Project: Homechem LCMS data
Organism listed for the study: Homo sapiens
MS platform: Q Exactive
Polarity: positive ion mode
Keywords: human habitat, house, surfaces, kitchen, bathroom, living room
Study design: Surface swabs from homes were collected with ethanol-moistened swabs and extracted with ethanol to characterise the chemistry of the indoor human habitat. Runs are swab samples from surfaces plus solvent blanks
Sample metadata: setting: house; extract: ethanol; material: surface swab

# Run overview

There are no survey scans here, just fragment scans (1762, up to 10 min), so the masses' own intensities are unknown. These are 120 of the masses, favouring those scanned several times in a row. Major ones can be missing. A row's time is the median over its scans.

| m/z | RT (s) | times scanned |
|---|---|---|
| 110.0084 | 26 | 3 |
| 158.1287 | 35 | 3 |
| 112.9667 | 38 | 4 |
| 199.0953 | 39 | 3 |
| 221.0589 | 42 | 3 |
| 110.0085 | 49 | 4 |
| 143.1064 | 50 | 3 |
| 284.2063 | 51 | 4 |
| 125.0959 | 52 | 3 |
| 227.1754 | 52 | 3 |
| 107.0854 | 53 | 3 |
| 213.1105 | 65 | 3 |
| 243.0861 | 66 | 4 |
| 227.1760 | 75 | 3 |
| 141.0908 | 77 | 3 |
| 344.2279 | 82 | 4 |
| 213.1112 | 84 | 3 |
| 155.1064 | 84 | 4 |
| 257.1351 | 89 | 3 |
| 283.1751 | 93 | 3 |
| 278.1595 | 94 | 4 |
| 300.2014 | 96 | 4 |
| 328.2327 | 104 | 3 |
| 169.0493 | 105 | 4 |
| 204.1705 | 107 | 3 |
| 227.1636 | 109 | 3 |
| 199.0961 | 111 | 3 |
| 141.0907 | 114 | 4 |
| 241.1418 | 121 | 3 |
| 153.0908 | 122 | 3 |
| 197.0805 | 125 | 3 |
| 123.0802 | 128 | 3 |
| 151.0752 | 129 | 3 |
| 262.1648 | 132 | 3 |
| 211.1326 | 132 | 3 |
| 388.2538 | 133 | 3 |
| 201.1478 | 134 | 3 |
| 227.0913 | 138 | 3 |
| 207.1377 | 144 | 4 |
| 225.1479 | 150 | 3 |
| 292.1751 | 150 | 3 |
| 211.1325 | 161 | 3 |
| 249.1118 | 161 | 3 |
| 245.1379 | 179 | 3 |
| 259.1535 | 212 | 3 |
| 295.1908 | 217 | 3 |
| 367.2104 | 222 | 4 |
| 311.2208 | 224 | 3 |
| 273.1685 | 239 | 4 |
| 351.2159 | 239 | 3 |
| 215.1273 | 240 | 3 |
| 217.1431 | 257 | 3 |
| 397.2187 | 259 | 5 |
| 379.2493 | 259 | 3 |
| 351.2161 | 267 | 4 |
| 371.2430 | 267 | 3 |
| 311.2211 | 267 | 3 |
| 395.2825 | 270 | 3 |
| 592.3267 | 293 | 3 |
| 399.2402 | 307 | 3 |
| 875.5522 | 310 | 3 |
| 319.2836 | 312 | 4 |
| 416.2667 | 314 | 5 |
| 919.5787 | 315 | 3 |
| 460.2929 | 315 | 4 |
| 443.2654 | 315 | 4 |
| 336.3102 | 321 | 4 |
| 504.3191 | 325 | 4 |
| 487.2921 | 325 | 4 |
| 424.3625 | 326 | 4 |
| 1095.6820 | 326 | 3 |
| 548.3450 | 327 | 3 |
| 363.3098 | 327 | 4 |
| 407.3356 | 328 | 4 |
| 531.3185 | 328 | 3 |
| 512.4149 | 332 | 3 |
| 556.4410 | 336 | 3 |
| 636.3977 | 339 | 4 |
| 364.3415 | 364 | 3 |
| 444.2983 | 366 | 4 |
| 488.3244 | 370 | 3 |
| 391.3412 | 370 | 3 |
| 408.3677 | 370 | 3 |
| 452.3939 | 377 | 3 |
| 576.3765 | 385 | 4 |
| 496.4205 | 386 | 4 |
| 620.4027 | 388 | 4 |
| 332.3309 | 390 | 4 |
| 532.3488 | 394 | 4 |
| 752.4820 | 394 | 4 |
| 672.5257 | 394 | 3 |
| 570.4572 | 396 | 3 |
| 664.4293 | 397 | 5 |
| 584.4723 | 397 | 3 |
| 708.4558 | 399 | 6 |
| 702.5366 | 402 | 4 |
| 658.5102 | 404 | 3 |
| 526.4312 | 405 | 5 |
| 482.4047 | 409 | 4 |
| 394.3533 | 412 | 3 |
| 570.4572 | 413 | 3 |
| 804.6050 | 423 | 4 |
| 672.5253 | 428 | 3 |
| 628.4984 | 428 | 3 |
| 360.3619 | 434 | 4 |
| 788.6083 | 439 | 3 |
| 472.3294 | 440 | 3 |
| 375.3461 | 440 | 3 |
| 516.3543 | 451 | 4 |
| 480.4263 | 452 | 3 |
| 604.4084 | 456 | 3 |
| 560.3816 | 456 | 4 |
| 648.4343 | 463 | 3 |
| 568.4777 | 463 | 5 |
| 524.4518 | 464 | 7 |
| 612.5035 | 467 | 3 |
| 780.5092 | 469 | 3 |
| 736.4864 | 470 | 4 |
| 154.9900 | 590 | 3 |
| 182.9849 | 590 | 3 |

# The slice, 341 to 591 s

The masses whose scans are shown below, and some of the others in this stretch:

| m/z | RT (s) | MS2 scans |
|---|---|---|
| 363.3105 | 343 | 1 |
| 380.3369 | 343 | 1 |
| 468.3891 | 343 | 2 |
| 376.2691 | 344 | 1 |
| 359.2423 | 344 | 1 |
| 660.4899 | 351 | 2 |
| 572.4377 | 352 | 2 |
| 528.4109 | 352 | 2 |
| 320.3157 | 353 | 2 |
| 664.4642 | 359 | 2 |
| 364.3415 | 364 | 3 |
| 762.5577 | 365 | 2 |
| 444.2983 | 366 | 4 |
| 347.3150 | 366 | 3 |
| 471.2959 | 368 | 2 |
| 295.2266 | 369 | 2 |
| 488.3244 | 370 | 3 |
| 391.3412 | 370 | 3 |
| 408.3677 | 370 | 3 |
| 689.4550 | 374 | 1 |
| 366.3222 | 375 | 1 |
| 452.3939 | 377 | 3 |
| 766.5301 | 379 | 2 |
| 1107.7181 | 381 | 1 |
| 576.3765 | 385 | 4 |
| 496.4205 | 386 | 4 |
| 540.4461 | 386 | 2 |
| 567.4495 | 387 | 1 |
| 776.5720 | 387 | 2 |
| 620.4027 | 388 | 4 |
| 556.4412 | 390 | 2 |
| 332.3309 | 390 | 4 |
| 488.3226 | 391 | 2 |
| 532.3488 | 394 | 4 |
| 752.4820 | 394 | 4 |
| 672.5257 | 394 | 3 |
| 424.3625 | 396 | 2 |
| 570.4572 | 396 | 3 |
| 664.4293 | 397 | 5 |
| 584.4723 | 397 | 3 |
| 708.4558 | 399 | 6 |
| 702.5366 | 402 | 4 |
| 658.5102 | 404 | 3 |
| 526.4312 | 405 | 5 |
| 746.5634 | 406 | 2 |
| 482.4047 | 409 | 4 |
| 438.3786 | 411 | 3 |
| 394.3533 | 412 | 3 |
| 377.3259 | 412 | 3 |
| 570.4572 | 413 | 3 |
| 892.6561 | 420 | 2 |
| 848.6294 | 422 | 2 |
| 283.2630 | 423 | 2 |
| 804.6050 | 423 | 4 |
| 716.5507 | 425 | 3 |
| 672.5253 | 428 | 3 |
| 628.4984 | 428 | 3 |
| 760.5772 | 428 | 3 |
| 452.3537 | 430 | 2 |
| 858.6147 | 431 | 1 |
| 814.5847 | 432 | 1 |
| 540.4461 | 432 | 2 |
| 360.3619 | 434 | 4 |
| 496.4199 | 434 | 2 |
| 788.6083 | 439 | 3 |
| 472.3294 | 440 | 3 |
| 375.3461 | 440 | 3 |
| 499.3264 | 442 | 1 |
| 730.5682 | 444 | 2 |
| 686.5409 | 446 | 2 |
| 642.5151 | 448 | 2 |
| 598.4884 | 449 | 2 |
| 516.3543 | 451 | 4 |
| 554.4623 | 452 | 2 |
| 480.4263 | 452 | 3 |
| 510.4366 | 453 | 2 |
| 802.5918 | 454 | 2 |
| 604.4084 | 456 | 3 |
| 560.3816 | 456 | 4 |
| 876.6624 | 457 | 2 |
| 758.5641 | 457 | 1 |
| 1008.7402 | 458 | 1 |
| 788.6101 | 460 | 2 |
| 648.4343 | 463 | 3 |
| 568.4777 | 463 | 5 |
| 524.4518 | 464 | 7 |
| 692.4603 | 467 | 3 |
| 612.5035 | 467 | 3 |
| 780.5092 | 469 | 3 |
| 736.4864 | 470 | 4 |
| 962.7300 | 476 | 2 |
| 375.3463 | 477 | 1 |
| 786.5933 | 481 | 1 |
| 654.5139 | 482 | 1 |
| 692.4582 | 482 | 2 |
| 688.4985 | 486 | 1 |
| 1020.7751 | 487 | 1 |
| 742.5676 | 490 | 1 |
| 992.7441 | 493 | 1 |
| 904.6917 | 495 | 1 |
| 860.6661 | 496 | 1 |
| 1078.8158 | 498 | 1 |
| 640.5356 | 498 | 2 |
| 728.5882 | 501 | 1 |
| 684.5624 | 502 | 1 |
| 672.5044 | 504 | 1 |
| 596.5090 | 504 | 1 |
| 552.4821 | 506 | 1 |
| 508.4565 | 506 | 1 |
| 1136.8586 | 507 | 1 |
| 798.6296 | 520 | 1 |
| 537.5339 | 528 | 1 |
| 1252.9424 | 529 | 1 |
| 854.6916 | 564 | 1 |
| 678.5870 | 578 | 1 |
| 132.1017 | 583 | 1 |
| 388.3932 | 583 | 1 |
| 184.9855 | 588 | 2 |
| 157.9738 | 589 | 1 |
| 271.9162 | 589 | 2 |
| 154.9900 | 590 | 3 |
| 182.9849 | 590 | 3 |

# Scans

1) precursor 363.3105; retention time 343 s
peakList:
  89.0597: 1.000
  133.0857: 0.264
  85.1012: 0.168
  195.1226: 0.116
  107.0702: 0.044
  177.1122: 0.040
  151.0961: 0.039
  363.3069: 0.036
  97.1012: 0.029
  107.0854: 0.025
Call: Composition C20H43O5+; not identified further. Estimated probability 1.00.
Peaks: 363.3069 precursor | 195.1226 C8H19O5+ loss of C12H24 | 107.0702 C4H11O3+ | 85.1012 C6H13+

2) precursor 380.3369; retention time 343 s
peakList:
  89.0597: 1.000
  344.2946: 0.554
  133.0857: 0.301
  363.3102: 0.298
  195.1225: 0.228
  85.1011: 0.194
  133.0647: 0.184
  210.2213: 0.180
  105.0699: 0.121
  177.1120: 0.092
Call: Likely 3,6,9,12-Tetraoxatetracosan-1-ol, CCCCCCCCCCCCOCCOCCOCCOCCO or a close isomer (C20H42O5, [M+NH4]+). Estimated probability 0.78.
Peaks: 363.3102 C20H43O5+ loss of NH3 | 195.1225 C8H19O5+ loss of C12H27N | 105.0699 C8H9+ | 85.1011 C6H13+

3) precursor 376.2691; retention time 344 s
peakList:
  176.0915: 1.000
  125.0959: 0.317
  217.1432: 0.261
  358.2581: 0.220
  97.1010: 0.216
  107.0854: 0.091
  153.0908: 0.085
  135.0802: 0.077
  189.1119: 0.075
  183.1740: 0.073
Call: Composition C19H38NO6+; not identified further. Estimated probability 0.99.
Peaks: 358.2581 C19H36NO5+ loss of H2O | 217.1432 C11H21O4+ loss of C8H17NO2 | 189.1119 C9H17O4+ loss of C10H21NO2 | 183.1740 C12H23O+ loss of C7H15NO5 | 176.0915 C7H14NO4+ | 153.0908 C9H13O2+ | 135.0802 C9H11O+ | 125.0959 C8H13O+ | 107.0854 C8H11+ | 97.1010 C7H13+

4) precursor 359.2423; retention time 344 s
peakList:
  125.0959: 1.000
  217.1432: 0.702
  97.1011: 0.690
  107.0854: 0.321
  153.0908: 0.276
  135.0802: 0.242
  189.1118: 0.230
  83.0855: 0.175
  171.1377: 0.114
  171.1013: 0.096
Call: Ion C19H35O6+, likely [M+H]+ of C19H34O6; structure open. Estimated probability 0.97. Class: Fatty Acyls.
Structure candidates for C19H34O6 [M+H]+, most likely first: CCOC(=O)CCCCCCCC(=O)OCCCCCCCC(=O)O (in silico): 15% | CCOC(=O)CCCCCCCOC(=O)CCCCCCCC(=O)O (in silico): 4% | none of these: 81%
Peaks: 217.1432 C11H21O4+ loss of C8H14O2 | 189.1118 C9H17O4+ loss of C10H18O2 | 171.1377 C10H19O2+ loss of C9H16O4 | 171.1013 C9H15O3+ loss of C10H20O3 | 153.0908 C9H13O2+ | 135.0802 C9H11O+ | 125.0959 C8H13O+ | 107.0854 C8H11+ | 97.1011 C7H13+ | 83.0855 C6H11+

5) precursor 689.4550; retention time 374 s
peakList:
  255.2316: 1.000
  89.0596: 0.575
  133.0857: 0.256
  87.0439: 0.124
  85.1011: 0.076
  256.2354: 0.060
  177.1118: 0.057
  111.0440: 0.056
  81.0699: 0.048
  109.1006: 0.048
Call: Low-mass fragments fit 133.0857 C6H13O3+, 111.0440 C6H7O2+, 89.0596 C4H9O2+, 87.0439 C4H7O2+, 85.1011 C6H13+.

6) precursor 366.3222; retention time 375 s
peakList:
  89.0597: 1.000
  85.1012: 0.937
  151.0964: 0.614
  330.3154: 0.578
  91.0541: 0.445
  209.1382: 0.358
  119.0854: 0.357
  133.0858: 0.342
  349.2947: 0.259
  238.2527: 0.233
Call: Precursor loses NH3 to 349.2947. Low-mass fragments fit 151.0964 C6H15O4+, 133.0858 C6H13O3+, 119.0854 C9H11+, 91.0541 C7H7+, 89.0597 C4H9O2+, 85.1012 C6H13+.

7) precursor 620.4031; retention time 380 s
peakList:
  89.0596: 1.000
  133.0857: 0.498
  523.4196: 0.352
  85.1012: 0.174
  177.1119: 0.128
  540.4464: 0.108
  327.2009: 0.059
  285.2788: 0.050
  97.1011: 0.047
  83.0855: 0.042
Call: Likely CCCCCCCCCCCCCCOCCOCCOCCOCCOCCOCCOCCOS(=O)(=O)O or a close isomer (C28H58O11S, [M+NH4]+). Estimated probability 0.72. Class: Organic sulfuric acids and derivatives.
Peaks: 523.4196 C28H59O8+ loss of H3NO3S | 327.2009 C14H31O8+ | 285.2788 C18H37O2+ | 177.1119 C8H17O4+ | 133.0857 C6H13O3+ | 97.1011 C7H13+ | 89.0596 C4H9O2+ | 85.1012 C6H13+ | 83.0855 C6H11+

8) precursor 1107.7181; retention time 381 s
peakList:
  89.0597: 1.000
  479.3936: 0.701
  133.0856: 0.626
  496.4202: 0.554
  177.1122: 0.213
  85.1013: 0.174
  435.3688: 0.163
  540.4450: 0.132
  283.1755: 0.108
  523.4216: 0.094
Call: Low-mass fragments fit 133.0856 C6H13O3+, 89.0597 C4H9O2+, 85.1013 C6H13+.

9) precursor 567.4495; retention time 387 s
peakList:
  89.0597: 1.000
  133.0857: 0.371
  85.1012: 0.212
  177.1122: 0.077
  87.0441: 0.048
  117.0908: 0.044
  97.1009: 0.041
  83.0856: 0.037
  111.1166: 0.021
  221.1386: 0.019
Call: Low-mass fragments fit 133.0857 C6H13O3+, 89.0597 C4H9O2+, 85.1012 C6H13+.

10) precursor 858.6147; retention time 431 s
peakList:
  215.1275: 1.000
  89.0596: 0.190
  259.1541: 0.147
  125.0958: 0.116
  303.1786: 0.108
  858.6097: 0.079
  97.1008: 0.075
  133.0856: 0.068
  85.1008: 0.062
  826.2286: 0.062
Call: Low-mass fragments fit 133.0856 C6H13O3+, 125.0958 C8H13O+, 97.1008 C7H13+, 89.0596 C4H9O2+, 85.1008 C6H13+.

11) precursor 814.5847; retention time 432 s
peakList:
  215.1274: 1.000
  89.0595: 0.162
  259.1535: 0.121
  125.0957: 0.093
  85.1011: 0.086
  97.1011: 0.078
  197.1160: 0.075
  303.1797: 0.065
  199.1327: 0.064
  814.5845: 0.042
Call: Ion formula probably C41H84NO14+. Estimated probability 0.58.
Structure candidates for C41H80O14 [M+NH4]+, most likely first: CCCCCCCCCCCCOCCOCCOCCOCCOCCOCCOCCOCCOCCOCCOC(=O)CCCCCCCC(=O)O (in silico): 19% | none of these: 81%
Peaks: 814.5845 precursor | 303.1797 C15H27O6+ | 259.1535 C13H23O5+ | 215.1274 C11H19O4+ | 199.1327 C11H19O3+ | 197.1160 C11H17O3+ | 125.0957 C8H13O+ | 97.1011 C7H13+ | 89.0595 C4H9O2+ | 85.1011 C6H13+

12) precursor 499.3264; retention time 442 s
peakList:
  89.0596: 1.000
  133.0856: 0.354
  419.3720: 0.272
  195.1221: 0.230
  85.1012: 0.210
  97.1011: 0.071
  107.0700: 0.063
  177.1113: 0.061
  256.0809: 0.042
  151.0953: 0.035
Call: [M+H]+ of C24H50O8S; a weak lead is CCCCCCCCCCCCCCCCOCCOCCOCCOCCOS(=O)(=O)O or something close to it. Estimated probability 0.54.
Peaks: 419.3720 C24H51O5+ loss of SO3 | 195.1221 C8H19O5+ | 177.1113 C8H17O4+ | 133.0856 C6H13O3+ | 107.0700 C4H11O3+ | 97.1011 C7H13+ | 89.0596 C4H9O2+ | 85.1012 C6H13+

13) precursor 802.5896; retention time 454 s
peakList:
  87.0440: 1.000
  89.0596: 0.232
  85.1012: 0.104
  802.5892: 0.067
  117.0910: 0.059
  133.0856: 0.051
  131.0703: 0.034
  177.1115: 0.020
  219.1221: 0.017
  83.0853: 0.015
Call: Low-mass fragments fit 133.0856 C6H13O3+, 117.0910 C6H13O2+, 89.0596 C4H9O2+, 87.0440 C4H7O2+, 85.1012 C6H13+.

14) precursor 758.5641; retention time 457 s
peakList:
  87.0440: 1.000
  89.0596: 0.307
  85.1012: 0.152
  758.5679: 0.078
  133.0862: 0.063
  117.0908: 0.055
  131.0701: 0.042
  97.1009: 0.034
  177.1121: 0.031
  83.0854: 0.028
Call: Ion C38H80NO13+, likely [M+NH4]+ of C38H76O13; structure open. A better scan would help confirm this. Estimated probability 0.71.
Structure candidates for C38H76O13 [M+NH4]+, most likely first: CCCCCCCCCCCCCCCCOCCOCCOCCOCCOCCOCCOCCOCCOCCOCCOCC(=O)O: 46% | none of these: 54%
Peaks: 758.5679 precursor | 133.0862 C6H13O3+ | 131.0701 C6H11O3+ | 117.0908 C6H13O2+ | 89.0596 C4H9O2+ | 87.0440 C4H7O2+ | 85.1012 C6H13+

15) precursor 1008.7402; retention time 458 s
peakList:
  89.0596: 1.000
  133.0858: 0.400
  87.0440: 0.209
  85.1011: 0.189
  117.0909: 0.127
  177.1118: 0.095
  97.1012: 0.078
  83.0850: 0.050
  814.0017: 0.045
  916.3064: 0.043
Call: [M+NH4]+ of C50H102O18; a weak lead is CCCCCCCCCCCCCCCCOCCOCCOCCOCCOCCOCCOCCOCCOCCOCCOCCOCCOCCOCCOCCOCCOCCO or something close to it. Estimated probability 0.52.
Structure candidates for C50H102O18 [M+NH4]+, most likely first: CCCCCCCCCCCCCCCCOCCOCCOCCOCCOCCOCCOCCOCCOCCOCCOCCOCCOCCOCCOCCOCCOCCO: 33% | none of these: 67%
Peaks: 177.1118 C8H17O4+ | 133.0858 C6H13O3+ | 117.0909 C6H13O2+ | 97.1012 C7H13+ | 89.0596 C4H9O2+ | 87.0440 C4H7O2+ | 85.1011 C6H13+ | 83.0850 C6H11+

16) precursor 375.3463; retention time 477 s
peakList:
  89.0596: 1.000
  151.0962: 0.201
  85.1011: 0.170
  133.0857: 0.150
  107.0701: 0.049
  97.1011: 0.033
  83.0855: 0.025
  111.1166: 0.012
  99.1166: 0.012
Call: Likely 2-[2-(2-hexadecoxyethoxy)ethoxy]ethanol, CCCCCCCCCCCCCCCCOCCOCCOCCO or a close isomer (C22H46O4, [M+H]+). Estimated probability 0.71.
Peaks: 151.0962 C6H15O4+ | 107.0701 C4H11O3+ | 85.1011 C6H13+

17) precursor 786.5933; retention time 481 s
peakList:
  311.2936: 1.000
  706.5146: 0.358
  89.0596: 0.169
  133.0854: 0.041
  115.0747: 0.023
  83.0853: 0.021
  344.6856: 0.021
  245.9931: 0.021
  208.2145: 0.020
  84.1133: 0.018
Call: [M+NH4]+ of C40H80O13; a weak lead is CCCCCCCCCCCCCCCCCC(=O)OCCOCCOCCOCCOCCOCCOCCOCCOCCOCCOCCO or something close to it. Estimated probability 0.64.
Peaks: 311.2936 C20H39O2+ | 133.0854 C6H13O3+ | 89.0596 C4H9O2+

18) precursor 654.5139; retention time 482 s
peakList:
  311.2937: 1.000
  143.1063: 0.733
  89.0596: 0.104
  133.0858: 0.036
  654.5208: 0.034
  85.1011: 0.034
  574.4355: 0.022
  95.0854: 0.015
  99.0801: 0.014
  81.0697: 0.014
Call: [M+NH4]+ of C34H68O10; a weak lead is CCCCCCCCCCCCCCCCCC(=O)OCCOCCOCCOCCOCCOCCOCCOCCO or something close to it. Estimated probability 0.51. Class: Fatty Acyls.
Structure candidates for C34H68O10 [M+NH4]+, most likely first: CCCCCCCCCCCCCCCCCC(=O)OCCOCCOCCOCCOCCOCCOCCOCCO: 39% | CCCCCCCCCCCCOCCOCCOCCOCCOCCOCCOCCOCCOC(=O)CCCCC: 24% | none of these: 37%
Peaks: 654.5208 precursor | 311.2937 C20H39O2+ | 143.1063 C8H15O2+

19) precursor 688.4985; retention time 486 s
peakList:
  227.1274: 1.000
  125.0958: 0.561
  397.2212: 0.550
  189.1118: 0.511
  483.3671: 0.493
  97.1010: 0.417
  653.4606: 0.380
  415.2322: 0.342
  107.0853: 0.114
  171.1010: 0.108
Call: Ion formula probably C37H70NO10+.
Peaks: 653.4606 C37H65O9+ loss of H2O + NH3 | 483.3671 C28H51O6+ | 415.2322 C21H35O8+ | 227.1274 C12H19O4+ | 189.1118 C9H17O4+ | 171.1010 C9H15O3+ | 125.0958 C8H13O+ | 107.0853 C8H11+ | 97.1010 C7H13+

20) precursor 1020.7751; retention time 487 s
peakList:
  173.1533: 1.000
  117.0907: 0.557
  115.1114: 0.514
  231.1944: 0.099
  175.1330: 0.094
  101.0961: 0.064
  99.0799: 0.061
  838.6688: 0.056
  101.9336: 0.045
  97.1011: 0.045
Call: Ion formula probably C52H110NO17+. Estimated probability 0.64.
Structure candidates for C52H106O17 [M+NH4]+, most likely first: CCCCOCC(C)OCC(C)OCC(C)OCC(C)OCC(C)OCC(C)OCC(C)OCC(C)OCC(C)OCC(C)OCC(C)OCC(C)OCC(C)OCC(C)OCC(C)OCC(C)O: 48% | none of these: 52%
Peaks: 231.1944 C13H27O3+ | 175.1330 C9H19O3+ | 173.1533 C10H21O2+ | 117.0907 C6H13O2+ | 115.1114 C7H15O+ | 101.0961 C6H13O+ | 99.0799 C6H11O+ | 97.1011 C7H13+

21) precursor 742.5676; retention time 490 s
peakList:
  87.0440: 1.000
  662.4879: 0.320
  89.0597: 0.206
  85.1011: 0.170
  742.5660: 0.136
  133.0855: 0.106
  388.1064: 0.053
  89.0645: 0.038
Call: Ion formula probably C38H80NO12+. A better scan would help confirm this. Estimated probability 0.59.
Structure candidates for C38H76O12 [M+NH4]+, most likely first: CCCCCCCCCCCCCCCCCCOCCOCCOCCOCCOCCOCCOCCOCCOCCOCC(=O)O: 30% | none of these: 70%
Peaks: 742.5660 precursor | 133.0855 C6H13O3+ | 89.0597 C4H9O2+ | 87.0440 C4H7O2+ | 85.1011 C6H13+

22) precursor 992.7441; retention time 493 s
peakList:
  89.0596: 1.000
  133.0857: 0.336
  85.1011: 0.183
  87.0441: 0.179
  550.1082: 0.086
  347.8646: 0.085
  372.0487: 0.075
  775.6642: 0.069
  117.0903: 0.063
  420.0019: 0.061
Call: Ion C50H106NO17+, likely [M+NH4]+ of C50H102O17; structure open. Estimated probability 0.88.
Structure candidates for C50H102O17 [M+NH4]+, most likely first: CCCCCCCCCCCCCCCCCCOCCOCCOCCOCCOCCOCCOCCOCCOCCOCCOCCOCCOCCOCCOCCOCCO: 52% | CC(C)CCCCCCCCCCCCCCCOCCOCCOCCOCCOCCOCCOCCOCCOCCOCCOCCOCCOCCOCCOCCOCCO: 4% | none of these: 44%
Peaks: 133.0857 C6H13O3+ | 117.0903 C6H13O2+ | 89.0596 C4H9O2+ | 87.0441 C4H7O2+ | 85.1011 C6H13+

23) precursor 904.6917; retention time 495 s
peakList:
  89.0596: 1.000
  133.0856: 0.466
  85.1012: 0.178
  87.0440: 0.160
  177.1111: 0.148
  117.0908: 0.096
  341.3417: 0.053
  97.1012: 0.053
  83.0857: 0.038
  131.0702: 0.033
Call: Ion C46H98NO15+, likely [M+NH4]+ of C46H94O15; structure open. Estimated probability 0.88.
Structure candidates for C46H94O15 [M+NH4]+, most likely first: CCCCCCCCCCCCCCCCCCOCCOCCOCCOCCOCCOCCOCCOCCOCCOCCOCCOCCOCCOCCO: 48% | none of these: 52%
Peaks: 341.3417 C22H45O2+ | 177.1111 C8H17O4+ | 133.0856 C6H13O3+ | 117.0908 C6H13O2+ | 97.1012 C7H13+ | 89.0596 C4H9O2+ | 87.0440 C4H7O2+ | 85.1012 C6H13+

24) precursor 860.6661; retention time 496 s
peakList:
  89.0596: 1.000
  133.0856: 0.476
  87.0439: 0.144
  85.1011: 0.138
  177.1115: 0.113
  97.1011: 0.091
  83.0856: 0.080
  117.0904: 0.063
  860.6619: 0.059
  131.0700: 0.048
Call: [M+NH4]+ of C44H90O14; a weak lead is CCCCCCCCCCCCCCCCCCOCCOCCOCCOCCOCCOCCOCCOCCOCCOCCOCCOCCOCCO or something close to it. Estimated probability 0.59. Class: Organooxygen compounds.
Peaks: 860.6619 precursor | 177.1115 C8H17O4+ | 133.0856 C6H13O3+ | 131.0700 C6H11O3+ | 117.0904 C6H13O2+ | 97.1011 C7H13+ | 89.0596 C4H9O2+ | 87.0439 C4H7O2+ | 85.1011 C6H13+ | 83.0856 C6H11+

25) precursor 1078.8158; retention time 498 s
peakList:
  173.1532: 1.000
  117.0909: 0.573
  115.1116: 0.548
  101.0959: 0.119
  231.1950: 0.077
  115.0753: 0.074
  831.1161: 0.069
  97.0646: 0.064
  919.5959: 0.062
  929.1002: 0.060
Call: Low-mass fragments fit 173.1532 C10H21O2+, 117.0909 C6H13O2+, 115.1116 C7H15O+, 115.0753 C6H11O2+, 101.0959 C6H13O+, 97.0646 C6H9O+.

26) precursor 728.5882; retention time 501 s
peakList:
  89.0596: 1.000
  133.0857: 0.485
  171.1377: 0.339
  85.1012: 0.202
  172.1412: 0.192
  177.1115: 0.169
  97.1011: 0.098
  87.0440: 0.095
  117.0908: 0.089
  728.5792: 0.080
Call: [M+NH4]+ of C38H78O11; a weak lead is CCCCCCCCCCCCCCCCCCOCCOCCOCCOCCOCCOCCOCCOCCOCCOCCO or something close to it. Estimated probability 0.51. Class: Organooxygen compounds.
Peaks: 728.5792 precursor | 171.1377 C10H19O2+ | 117.0908 C6H13O2+ | 97.1011 C7H13+ | 87.0440 C4H7O2+ | 85.1012 C6H13+

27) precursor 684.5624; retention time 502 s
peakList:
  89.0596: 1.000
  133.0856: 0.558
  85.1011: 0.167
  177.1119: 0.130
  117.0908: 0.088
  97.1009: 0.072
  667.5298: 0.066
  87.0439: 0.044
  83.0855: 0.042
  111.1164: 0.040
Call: Likely CCCCCCCCCCCCCCCCCCOCCOCCOCCOCCOCCOCCOCCOCCOCCO or a close isomer (C36H74O10, [M+NH4]+). Estimated probability 0.73.
Peaks: 117.0908 C6H13O2+ | 111.1164 C8H15+ | 97.1009 C7H13+ | 87.0439 C4H7O2+ | 85.1011 C6H13+ | 83.0855 C6H11+

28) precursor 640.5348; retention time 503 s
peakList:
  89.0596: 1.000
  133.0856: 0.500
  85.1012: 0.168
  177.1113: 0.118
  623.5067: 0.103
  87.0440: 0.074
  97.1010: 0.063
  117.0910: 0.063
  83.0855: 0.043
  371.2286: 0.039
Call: [M+NH4]+ of C34H70O9; a weak lead is CCCCCCCCCCCCCCCCCCOCCOCCOCCOCCOCCOCCOCCOCCO or something close to it. Estimated probability 0.63.
Peaks: 623.5067 C34H71O9+ loss of NH3 | 117.0910 C6H13O2+ | 97.1010 C7H13+ | 87.0440 C4H7O2+ | 85.1012 C6H13+ | 83.0855 C6H11+

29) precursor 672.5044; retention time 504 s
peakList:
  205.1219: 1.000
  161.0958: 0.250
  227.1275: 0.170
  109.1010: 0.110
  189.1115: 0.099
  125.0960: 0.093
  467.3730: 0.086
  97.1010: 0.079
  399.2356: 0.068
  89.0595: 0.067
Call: Ion formula probably C37H70NO9+.
Peaks: 467.3730 C28H51O5+ | 227.1275 C12H19O4+ | 205.1219 C13H17O2+ | 189.1115 C9H17O4+ | 161.0958 C11H13O+ | 125.0960 C8H13O+ | 109.1010 C8H13+ | 97.1010 C7H13+

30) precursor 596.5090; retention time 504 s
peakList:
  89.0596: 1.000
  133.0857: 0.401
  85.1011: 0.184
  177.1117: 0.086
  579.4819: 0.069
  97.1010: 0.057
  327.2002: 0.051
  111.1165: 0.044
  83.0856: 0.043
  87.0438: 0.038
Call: [M+NH4]+ of C32H66O8; a weak lead is CCCCCCCCCCCCCCCCCCOCCOCCOCCOCCOCCOCCOCCO or something close to it. Estimated probability 0.65.
Peaks: 579.4819 C32H67O8+ loss of NH3 | 327.2002 C14H31O8+ | 111.1165 C8H15+ | 97.1010 C7H13+ | 85.1011 C6H13+ | 83.0856 C6H11+

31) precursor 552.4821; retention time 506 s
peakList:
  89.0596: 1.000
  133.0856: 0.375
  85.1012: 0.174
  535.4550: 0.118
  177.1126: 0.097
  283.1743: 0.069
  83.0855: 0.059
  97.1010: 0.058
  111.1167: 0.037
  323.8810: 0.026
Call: [M+NH4]+ of C30H62O7; a weak lead is CCCCCCCCCCCCCCCCCCOCCOCCOCCOCCOCCOCCO or something close to it. Estimated probability 0.64.
Peaks: 535.4550 C30H63O7+ loss of NH3 | 283.1743 C12H27O7+ | 97.1010 C7H13+ | 85.1012 C6H13+ | 83.0855 C6H11+

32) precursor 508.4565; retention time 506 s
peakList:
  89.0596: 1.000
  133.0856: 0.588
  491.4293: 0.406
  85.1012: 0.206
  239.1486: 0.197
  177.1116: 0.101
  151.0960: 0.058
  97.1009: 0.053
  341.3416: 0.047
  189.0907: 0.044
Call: [M+NH4]+ of C28H58O6; a weak lead is 2-[2-[2-[2-(2-octadecoxyethoxy)ethoxy]ethoxy]ethoxy]ethanol, CCCCCCCCCCCCCCCCCCOCCOCCOCCOCCOCCO or something close to it. Estimated probability 0.60.
Peaks: 491.4293 C28H59O6+ loss of NH3 | 239.1486 C10H23O6+ | 151.0960 C6H15O4+ | 97.1009 C7H13+ | 85.1012 C6H13+

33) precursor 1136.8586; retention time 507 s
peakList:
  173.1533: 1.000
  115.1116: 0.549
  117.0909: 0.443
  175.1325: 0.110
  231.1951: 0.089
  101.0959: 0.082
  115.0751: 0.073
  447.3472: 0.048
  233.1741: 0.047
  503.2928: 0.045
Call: Low-mass fragments fit 173.1533 C10H21O2+, 117.0909 C6H13O2+, 115.1116 C7H15O+, 115.0751 C6H11O2+, 101.0959 C6H13O+.

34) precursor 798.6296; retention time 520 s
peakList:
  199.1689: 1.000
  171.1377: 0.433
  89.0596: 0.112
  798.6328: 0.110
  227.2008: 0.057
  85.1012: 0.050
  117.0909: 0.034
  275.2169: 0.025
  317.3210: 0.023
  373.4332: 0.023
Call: Low-mass fragments fit 171.1377 C10H19O2+, 89.0596 C4H9O2+, 85.1012 C6H13+.

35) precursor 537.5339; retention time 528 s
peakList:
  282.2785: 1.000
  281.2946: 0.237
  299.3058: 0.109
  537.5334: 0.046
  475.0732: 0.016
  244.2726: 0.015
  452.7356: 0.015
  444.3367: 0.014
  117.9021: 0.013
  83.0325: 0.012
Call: Likely N-[2-(hexadecanoylamino)ethyl]hexadecanamide, CCCCCCCCCCCCCCCC(=O)NCCNC(=O)CCCCCCCCCCCCCCC or a close isomer (C34H68N2O2, [M+H]+). Estimated probability 0.72.
Peaks: 537.5334 precursor | 299.3058 C18H39N2O+ | 282.2785 C18H36NO+ | 281.2946 C18H37N2+

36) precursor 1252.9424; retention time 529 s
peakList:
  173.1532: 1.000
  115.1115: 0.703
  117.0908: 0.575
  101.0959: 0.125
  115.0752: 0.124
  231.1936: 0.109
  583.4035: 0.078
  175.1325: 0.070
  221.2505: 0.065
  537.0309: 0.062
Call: Low-mass fragments fit 173.1532 C10H21O2+, 117.0908 C6H13O2+, 115.1115 C7H15O+, 115.0752 C6H11O2+, 101.0959 C6H13O+.

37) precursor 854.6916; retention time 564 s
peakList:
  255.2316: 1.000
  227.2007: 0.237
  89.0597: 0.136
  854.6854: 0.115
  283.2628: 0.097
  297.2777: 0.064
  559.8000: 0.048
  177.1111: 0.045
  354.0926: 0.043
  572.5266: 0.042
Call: Ion C46H96NO12+, likely [M+NH4]+ of C46H92O12; structure open. Estimated probability 0.86.
Structure candidates for C46H92O12 [M+NH4]+, most likely first: CCCCCCCCCCCCCC(=O)OCCOCCOCCOCCOCCOCCOCCOCCOCCOCCOCCCCCCCCCCCC (in silico): 15% | CCCCCCCCCCCCCCOCCOCCOCCOCCOCCOCCOCCOCCOCCOCCOC(=O)CCCCCCCCCCC (in silico): 6% | none of these: 79%
Peaks: 854.6854 precursor | 297.2777 C19H37O2+ | 283.2628 C18H35O2+ | 255.2316 C16H31O2+ | 227.2007 C14H27O2+

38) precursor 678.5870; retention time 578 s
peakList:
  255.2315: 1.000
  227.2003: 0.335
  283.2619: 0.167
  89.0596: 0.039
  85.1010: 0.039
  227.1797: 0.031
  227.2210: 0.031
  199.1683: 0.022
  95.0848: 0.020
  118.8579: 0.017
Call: Ranked ion formulas (unconfirmed): C38H80NO8+ 0.87. Under C38H80NO8+: assigned ions: 283.2619 C18H35O2+, 255.2315 C16H31O2+, 227.2003 C14H27O2+.

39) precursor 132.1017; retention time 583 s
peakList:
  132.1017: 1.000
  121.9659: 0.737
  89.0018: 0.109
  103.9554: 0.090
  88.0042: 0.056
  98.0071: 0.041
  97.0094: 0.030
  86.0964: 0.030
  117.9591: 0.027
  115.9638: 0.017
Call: Composition C6H14NO2+; not identified further.

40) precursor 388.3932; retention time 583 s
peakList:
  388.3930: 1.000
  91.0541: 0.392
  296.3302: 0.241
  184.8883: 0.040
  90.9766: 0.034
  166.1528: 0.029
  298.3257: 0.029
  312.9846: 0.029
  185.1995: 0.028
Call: Likely N-Benzyldimethylstearyl ammonium, CCCCCCCCCCCCCCCCCC[N+](C)(C)Cc1ccccc1 or a close isomer (C27H50N, [M]+). Estimated probability 0.74. Class: Benzene and substituted derivatives.
Peaks: 388.3930 precursor | 296.3302 C20H42N+ loss of C7H8 | 91.0541 C7H7+

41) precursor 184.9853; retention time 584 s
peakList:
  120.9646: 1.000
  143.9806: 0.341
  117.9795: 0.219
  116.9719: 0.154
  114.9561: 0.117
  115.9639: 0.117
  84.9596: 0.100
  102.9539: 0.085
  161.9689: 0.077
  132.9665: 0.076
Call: Likely inorganic or metal-containing ion. A better scan would help confirm this. Estimated probability 0.78.

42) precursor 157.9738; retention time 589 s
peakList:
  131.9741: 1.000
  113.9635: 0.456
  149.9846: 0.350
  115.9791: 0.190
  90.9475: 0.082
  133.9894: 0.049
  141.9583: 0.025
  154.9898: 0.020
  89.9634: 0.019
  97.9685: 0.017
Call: Likely inorganic or metal-containing ion. Estimated probability 0.80.

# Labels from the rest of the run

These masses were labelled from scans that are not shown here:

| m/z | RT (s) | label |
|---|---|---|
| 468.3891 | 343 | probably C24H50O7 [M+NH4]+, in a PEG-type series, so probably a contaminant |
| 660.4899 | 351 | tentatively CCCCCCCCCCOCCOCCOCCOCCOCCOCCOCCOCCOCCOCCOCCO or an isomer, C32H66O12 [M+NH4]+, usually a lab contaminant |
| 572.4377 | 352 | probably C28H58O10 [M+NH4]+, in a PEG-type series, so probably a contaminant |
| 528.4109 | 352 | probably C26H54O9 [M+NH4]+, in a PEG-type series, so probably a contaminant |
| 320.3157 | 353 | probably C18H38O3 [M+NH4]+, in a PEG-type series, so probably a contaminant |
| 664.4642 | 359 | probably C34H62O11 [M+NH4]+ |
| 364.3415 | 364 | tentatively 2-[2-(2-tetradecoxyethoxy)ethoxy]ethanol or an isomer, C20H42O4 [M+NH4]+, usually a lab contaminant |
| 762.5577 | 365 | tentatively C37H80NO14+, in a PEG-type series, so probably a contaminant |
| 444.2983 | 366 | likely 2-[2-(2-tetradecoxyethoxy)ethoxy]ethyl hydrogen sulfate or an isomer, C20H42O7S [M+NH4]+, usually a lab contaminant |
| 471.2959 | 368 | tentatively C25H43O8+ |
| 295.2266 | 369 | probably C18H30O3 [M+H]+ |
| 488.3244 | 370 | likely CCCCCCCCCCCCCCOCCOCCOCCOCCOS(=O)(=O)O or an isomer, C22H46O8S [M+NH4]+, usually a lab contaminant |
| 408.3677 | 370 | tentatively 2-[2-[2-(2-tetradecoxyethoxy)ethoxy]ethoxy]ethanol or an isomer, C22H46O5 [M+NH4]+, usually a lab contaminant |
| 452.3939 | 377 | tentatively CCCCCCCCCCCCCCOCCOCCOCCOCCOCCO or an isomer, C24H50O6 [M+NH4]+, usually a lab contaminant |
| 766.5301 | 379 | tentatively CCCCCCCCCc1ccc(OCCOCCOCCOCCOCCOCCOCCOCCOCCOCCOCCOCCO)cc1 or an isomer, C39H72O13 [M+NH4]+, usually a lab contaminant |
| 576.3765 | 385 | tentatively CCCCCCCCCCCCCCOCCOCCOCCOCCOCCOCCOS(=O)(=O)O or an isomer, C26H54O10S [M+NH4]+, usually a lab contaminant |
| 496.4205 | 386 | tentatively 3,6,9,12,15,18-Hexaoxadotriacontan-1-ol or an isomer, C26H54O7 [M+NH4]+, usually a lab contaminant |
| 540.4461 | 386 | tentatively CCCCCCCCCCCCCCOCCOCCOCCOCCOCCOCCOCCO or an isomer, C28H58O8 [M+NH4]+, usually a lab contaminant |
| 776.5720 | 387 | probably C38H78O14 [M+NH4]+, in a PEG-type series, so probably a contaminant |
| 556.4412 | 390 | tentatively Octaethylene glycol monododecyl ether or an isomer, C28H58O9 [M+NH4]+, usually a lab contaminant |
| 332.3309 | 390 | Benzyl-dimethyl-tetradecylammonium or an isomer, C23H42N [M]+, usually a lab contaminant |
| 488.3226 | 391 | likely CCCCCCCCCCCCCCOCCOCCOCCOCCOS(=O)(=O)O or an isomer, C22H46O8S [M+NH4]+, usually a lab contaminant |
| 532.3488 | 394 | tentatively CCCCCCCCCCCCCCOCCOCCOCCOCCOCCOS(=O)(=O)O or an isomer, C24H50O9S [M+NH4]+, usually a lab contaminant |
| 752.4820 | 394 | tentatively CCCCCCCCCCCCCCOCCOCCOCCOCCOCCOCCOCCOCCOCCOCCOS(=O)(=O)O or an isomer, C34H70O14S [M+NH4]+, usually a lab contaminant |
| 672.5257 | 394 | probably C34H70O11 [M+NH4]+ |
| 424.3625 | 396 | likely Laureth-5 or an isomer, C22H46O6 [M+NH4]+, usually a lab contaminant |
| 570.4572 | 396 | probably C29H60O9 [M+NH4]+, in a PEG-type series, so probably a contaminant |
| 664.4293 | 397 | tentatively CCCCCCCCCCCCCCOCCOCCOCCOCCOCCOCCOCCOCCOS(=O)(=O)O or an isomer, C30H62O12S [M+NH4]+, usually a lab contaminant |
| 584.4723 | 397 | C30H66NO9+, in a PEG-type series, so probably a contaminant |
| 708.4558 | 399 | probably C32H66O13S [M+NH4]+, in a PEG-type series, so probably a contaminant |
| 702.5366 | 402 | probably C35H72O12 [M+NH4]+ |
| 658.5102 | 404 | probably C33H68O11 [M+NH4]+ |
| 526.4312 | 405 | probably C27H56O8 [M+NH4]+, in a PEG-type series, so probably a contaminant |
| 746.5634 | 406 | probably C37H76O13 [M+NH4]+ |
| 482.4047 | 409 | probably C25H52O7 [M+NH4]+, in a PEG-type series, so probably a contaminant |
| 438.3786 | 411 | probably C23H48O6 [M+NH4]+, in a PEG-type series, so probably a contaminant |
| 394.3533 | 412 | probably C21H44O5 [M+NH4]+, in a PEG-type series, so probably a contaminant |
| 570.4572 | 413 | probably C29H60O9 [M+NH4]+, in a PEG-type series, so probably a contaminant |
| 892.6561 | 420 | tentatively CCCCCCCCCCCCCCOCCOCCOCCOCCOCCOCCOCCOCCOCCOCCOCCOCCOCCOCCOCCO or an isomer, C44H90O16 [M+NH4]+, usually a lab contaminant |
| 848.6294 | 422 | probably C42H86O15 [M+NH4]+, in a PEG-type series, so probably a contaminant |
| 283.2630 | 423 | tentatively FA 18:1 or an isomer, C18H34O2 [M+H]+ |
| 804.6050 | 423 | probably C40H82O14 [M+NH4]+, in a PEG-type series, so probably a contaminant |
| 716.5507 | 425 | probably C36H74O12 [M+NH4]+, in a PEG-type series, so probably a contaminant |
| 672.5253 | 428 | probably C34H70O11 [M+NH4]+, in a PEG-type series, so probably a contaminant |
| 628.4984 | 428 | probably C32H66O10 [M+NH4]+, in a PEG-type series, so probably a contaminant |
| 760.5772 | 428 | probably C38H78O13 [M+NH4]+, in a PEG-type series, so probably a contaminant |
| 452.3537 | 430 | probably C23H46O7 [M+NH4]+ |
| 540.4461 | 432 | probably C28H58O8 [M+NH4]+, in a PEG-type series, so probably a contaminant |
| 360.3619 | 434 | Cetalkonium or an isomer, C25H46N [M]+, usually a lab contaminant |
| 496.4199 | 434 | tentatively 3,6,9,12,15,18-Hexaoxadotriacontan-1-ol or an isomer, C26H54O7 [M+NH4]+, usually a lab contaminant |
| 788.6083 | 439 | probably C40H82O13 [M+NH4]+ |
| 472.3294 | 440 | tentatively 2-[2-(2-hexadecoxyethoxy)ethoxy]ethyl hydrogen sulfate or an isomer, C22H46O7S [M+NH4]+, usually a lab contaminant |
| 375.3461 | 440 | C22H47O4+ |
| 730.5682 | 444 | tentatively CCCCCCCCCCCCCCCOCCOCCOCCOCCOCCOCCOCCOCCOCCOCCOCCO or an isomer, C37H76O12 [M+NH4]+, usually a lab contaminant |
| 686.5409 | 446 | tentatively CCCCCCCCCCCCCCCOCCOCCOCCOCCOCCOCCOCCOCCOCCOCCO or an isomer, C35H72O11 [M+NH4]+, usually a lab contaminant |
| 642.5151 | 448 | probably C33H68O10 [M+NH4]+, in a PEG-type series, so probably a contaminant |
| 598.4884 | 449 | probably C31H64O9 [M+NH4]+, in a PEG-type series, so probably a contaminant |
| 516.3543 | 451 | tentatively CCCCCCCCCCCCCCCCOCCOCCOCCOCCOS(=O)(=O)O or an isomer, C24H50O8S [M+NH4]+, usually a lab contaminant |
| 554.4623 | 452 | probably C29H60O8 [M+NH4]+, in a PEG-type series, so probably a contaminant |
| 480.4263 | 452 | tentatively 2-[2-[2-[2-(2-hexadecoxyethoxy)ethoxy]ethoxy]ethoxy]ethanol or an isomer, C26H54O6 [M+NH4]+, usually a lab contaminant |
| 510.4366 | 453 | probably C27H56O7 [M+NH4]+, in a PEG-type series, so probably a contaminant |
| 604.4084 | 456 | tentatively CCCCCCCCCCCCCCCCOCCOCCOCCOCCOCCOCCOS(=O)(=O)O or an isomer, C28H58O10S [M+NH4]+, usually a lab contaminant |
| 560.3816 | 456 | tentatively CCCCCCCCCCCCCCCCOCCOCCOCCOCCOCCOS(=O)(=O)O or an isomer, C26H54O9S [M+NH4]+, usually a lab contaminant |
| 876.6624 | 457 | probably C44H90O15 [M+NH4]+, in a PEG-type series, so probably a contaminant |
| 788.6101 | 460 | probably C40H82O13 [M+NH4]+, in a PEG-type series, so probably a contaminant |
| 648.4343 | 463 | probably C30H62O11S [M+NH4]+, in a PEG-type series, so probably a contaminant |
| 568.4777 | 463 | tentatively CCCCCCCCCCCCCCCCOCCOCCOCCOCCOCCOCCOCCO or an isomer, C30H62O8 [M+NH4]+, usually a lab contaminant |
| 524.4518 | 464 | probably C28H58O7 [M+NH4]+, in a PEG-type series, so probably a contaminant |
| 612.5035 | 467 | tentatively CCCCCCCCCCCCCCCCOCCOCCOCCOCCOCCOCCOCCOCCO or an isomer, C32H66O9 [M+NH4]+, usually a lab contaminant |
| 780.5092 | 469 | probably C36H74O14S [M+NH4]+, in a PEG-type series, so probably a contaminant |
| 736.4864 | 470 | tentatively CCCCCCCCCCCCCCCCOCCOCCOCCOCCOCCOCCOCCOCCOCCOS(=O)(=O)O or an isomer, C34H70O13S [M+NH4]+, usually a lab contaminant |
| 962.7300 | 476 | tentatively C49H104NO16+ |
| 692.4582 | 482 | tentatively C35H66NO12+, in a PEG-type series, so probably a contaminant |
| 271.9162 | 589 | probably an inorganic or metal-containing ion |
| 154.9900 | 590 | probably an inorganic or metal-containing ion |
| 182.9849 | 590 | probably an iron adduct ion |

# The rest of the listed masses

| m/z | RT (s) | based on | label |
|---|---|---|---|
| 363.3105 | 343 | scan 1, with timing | probably [M+H]+ of the molecule that gives 380.3369 (likely 3,6,9,12-Tetraoxatetracosan-1-ol or an isomer), usually a lab contaminant |
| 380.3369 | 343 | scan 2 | likely 3,6,9,12-Tetraoxatetracosan-1-ol or an isomer, C20H42O5 [M+NH4]+, usually a lab contaminant |
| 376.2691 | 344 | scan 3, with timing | probably [M+NH4]+ of the molecule that gives 359.2423 (C19H34O6) |
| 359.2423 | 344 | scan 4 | probably C19H34O6 [M+H]+ |
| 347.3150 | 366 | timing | probably [M+H]+ of the molecule that gives 364.3415 (tentatively 2-[2-(2-tetradecoxyethoxy)ethoxy]ethanol or an isomer), usually a lab contaminant |
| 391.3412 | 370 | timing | probably [M+H]+ of the molecule that gives 408.3677 (C22H46O5), usually a lab contaminant |
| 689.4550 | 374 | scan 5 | no label |
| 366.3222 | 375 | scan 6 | no label |
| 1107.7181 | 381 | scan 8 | no label |
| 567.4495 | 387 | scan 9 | no label |
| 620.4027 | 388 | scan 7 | likely CCCCCCCCCCCCCCOCCOCCOCCOCCOCCOCCOCCOS(=O)(=O)O or an isomer, C28H58O11S [M+NH4]+, usually a lab contaminant |
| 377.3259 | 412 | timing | probably [M+H]+ of the molecule that gives 394.3533 (C21H44O5), in a PEG-type series, so probably a contaminant |
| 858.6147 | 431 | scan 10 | no label |
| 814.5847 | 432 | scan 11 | tentatively C41H84NO14+ |
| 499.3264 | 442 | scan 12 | tentatively CCCCCCCCCCCCCCCCOCCOCCOCCOCCOS(=O)(=O)O or an isomer, C24H50O8S [M+H]+, usually a lab contaminant |
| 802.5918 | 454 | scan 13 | no label |
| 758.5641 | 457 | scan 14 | probably C38H76O13 [M+NH4]+ |
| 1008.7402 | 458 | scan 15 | tentatively CCCCCCCCCCCCCCCCOCCOCCOCCOCCOCCOCCOCCOCCOCCOCCOCCOCCOCCOCCOCCOCCOCCO or an isomer, C50H102O18 [M+NH4]+, usually a lab contaminant |
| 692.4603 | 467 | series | likely an ethoxylated polymer, in a series 44.026 Da apart in neutral mass |
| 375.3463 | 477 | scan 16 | likely 2-[2-(2-hexadecoxyethoxy)ethoxy]ethanol or an isomer, C22H46O4 [M+H]+, usually a lab contaminant |
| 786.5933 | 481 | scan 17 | tentatively CCCCCCCCCCCCCCCCCC(=O)OCCOCCOCCOCCOCCOCCOCCOCCOCCOCCOCCO or an isomer, C40H80O13 [M+NH4]+, usually a lab contaminant |
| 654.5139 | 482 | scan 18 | tentatively CCCCCCCCCCCCCCCCCC(=O)OCCOCCOCCOCCOCCOCCOCCOCCO or an isomer, C34H68O10 [M+NH4]+, usually a lab contaminant |
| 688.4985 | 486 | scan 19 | tentatively C37H70NO10+ |
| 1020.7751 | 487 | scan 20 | tentatively C52H110NO17+ |
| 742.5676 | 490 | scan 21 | tentatively C38H80NO12+ |
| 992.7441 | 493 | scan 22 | probably C50H102O17 [M+NH4]+ |
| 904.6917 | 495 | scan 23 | probably C46H94O15 [M+NH4]+ |
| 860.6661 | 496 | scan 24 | tentatively CCCCCCCCCCCCCCCCCCOCCOCCOCCOCCOCCOCCOCCOCCOCCOCCOCCOCCOCCO or an isomer, C44H90O14 [M+NH4]+, usually a lab contaminant |
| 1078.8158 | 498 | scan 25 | no label |
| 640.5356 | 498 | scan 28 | tentatively CCCCCCCCCCCCCCCCCCOCCOCCOCCOCCOCCOCCOCCOCCO or an isomer, C34H70O9 [M+NH4]+, usually a lab contaminant |
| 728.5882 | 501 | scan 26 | tentatively CCCCCCCCCCCCCCCCCCOCCOCCOCCOCCOCCOCCOCCOCCOCCOCCO or an isomer, C38H78O11 [M+NH4]+, usually a lab contaminant |
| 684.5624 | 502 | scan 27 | likely CCCCCCCCCCCCCCCCCCOCCOCCOCCOCCOCCOCCOCCOCCOCCO or an isomer, C36H74O10 [M+NH4]+, usually a lab contaminant |
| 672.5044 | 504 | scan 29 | tentatively C37H70NO9+ |
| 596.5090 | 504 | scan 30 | tentatively CCCCCCCCCCCCCCCCCCOCCOCCOCCOCCOCCOCCOCCO or an isomer, C32H66O8 [M+NH4]+, usually a lab contaminant |
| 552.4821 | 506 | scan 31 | tentatively CCCCCCCCCCCCCCCCCCOCCOCCOCCOCCOCCOCCO or an isomer, C30H62O7 [M+NH4]+, usually a lab contaminant |
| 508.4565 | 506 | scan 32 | tentatively 2-[2-[2-[2-(2-octadecoxyethoxy)ethoxy]ethoxy]ethoxy]ethanol or an isomer, C28H58O6 [M+NH4]+, usually a lab contaminant |
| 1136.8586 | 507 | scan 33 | no label |
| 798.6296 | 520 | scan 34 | no label |
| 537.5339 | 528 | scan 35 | likely N-[2-(hexadecanoylamino)ethyl]hexadecanamide or an isomer, C34H68N2O2 [M+H]+, usually a lab contaminant |
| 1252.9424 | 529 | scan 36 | no label |
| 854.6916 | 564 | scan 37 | probably C46H92O12 [M+NH4]+ |
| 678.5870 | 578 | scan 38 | no label |
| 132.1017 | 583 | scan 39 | probably C6H14NO2+ |
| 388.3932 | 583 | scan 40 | likely N-Benzyldimethylstearyl ammonium or an isomer, C27H50N [M]+, usually a lab contaminant |
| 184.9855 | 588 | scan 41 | probably an inorganic or metal-containing ion |
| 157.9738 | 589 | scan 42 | probably an inorganic or metal-containing ion |

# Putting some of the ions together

- At 343 s, 2 masses probably come from one molecule, likely 3,6,9,12-Tetraoxatetracosan-1-ol or an isomer (C20H42O5), usually a lab contaminant: 380.3369 [M+NH4]+ and 363.3105 [M+H]+.
- At 344 s, 2 masses probably come from one molecule, C19H34O6: 359.2423 [M+H]+ and 376.2691 [M+NH4]+.
- At 364 s, 2 masses probably come from one molecule, tentatively 2-[2-(2-tetradecoxyethoxy)ethoxy]ethanol or an isomer (C20H42O4), usually a lab contaminant: 364.3415 [M+NH4]+ and 347.3150 [M+H]+.
- At 370 s, 2 masses probably come from one molecule, tentatively 2-[2-[2-(2-tetradecoxyethoxy)ethoxy]ethoxy]ethanol or an isomer (C22H46O5), usually a lab contaminant: 408.3677 [M+NH4]+ and 391.3412 [M+H]+.
- At 412 s, 2 masses probably come from one molecule, C21H44O5, in a PEG-type series, so probably a contaminant: 394.3533 [M+NH4]+ and 377.3259 [M+H]+.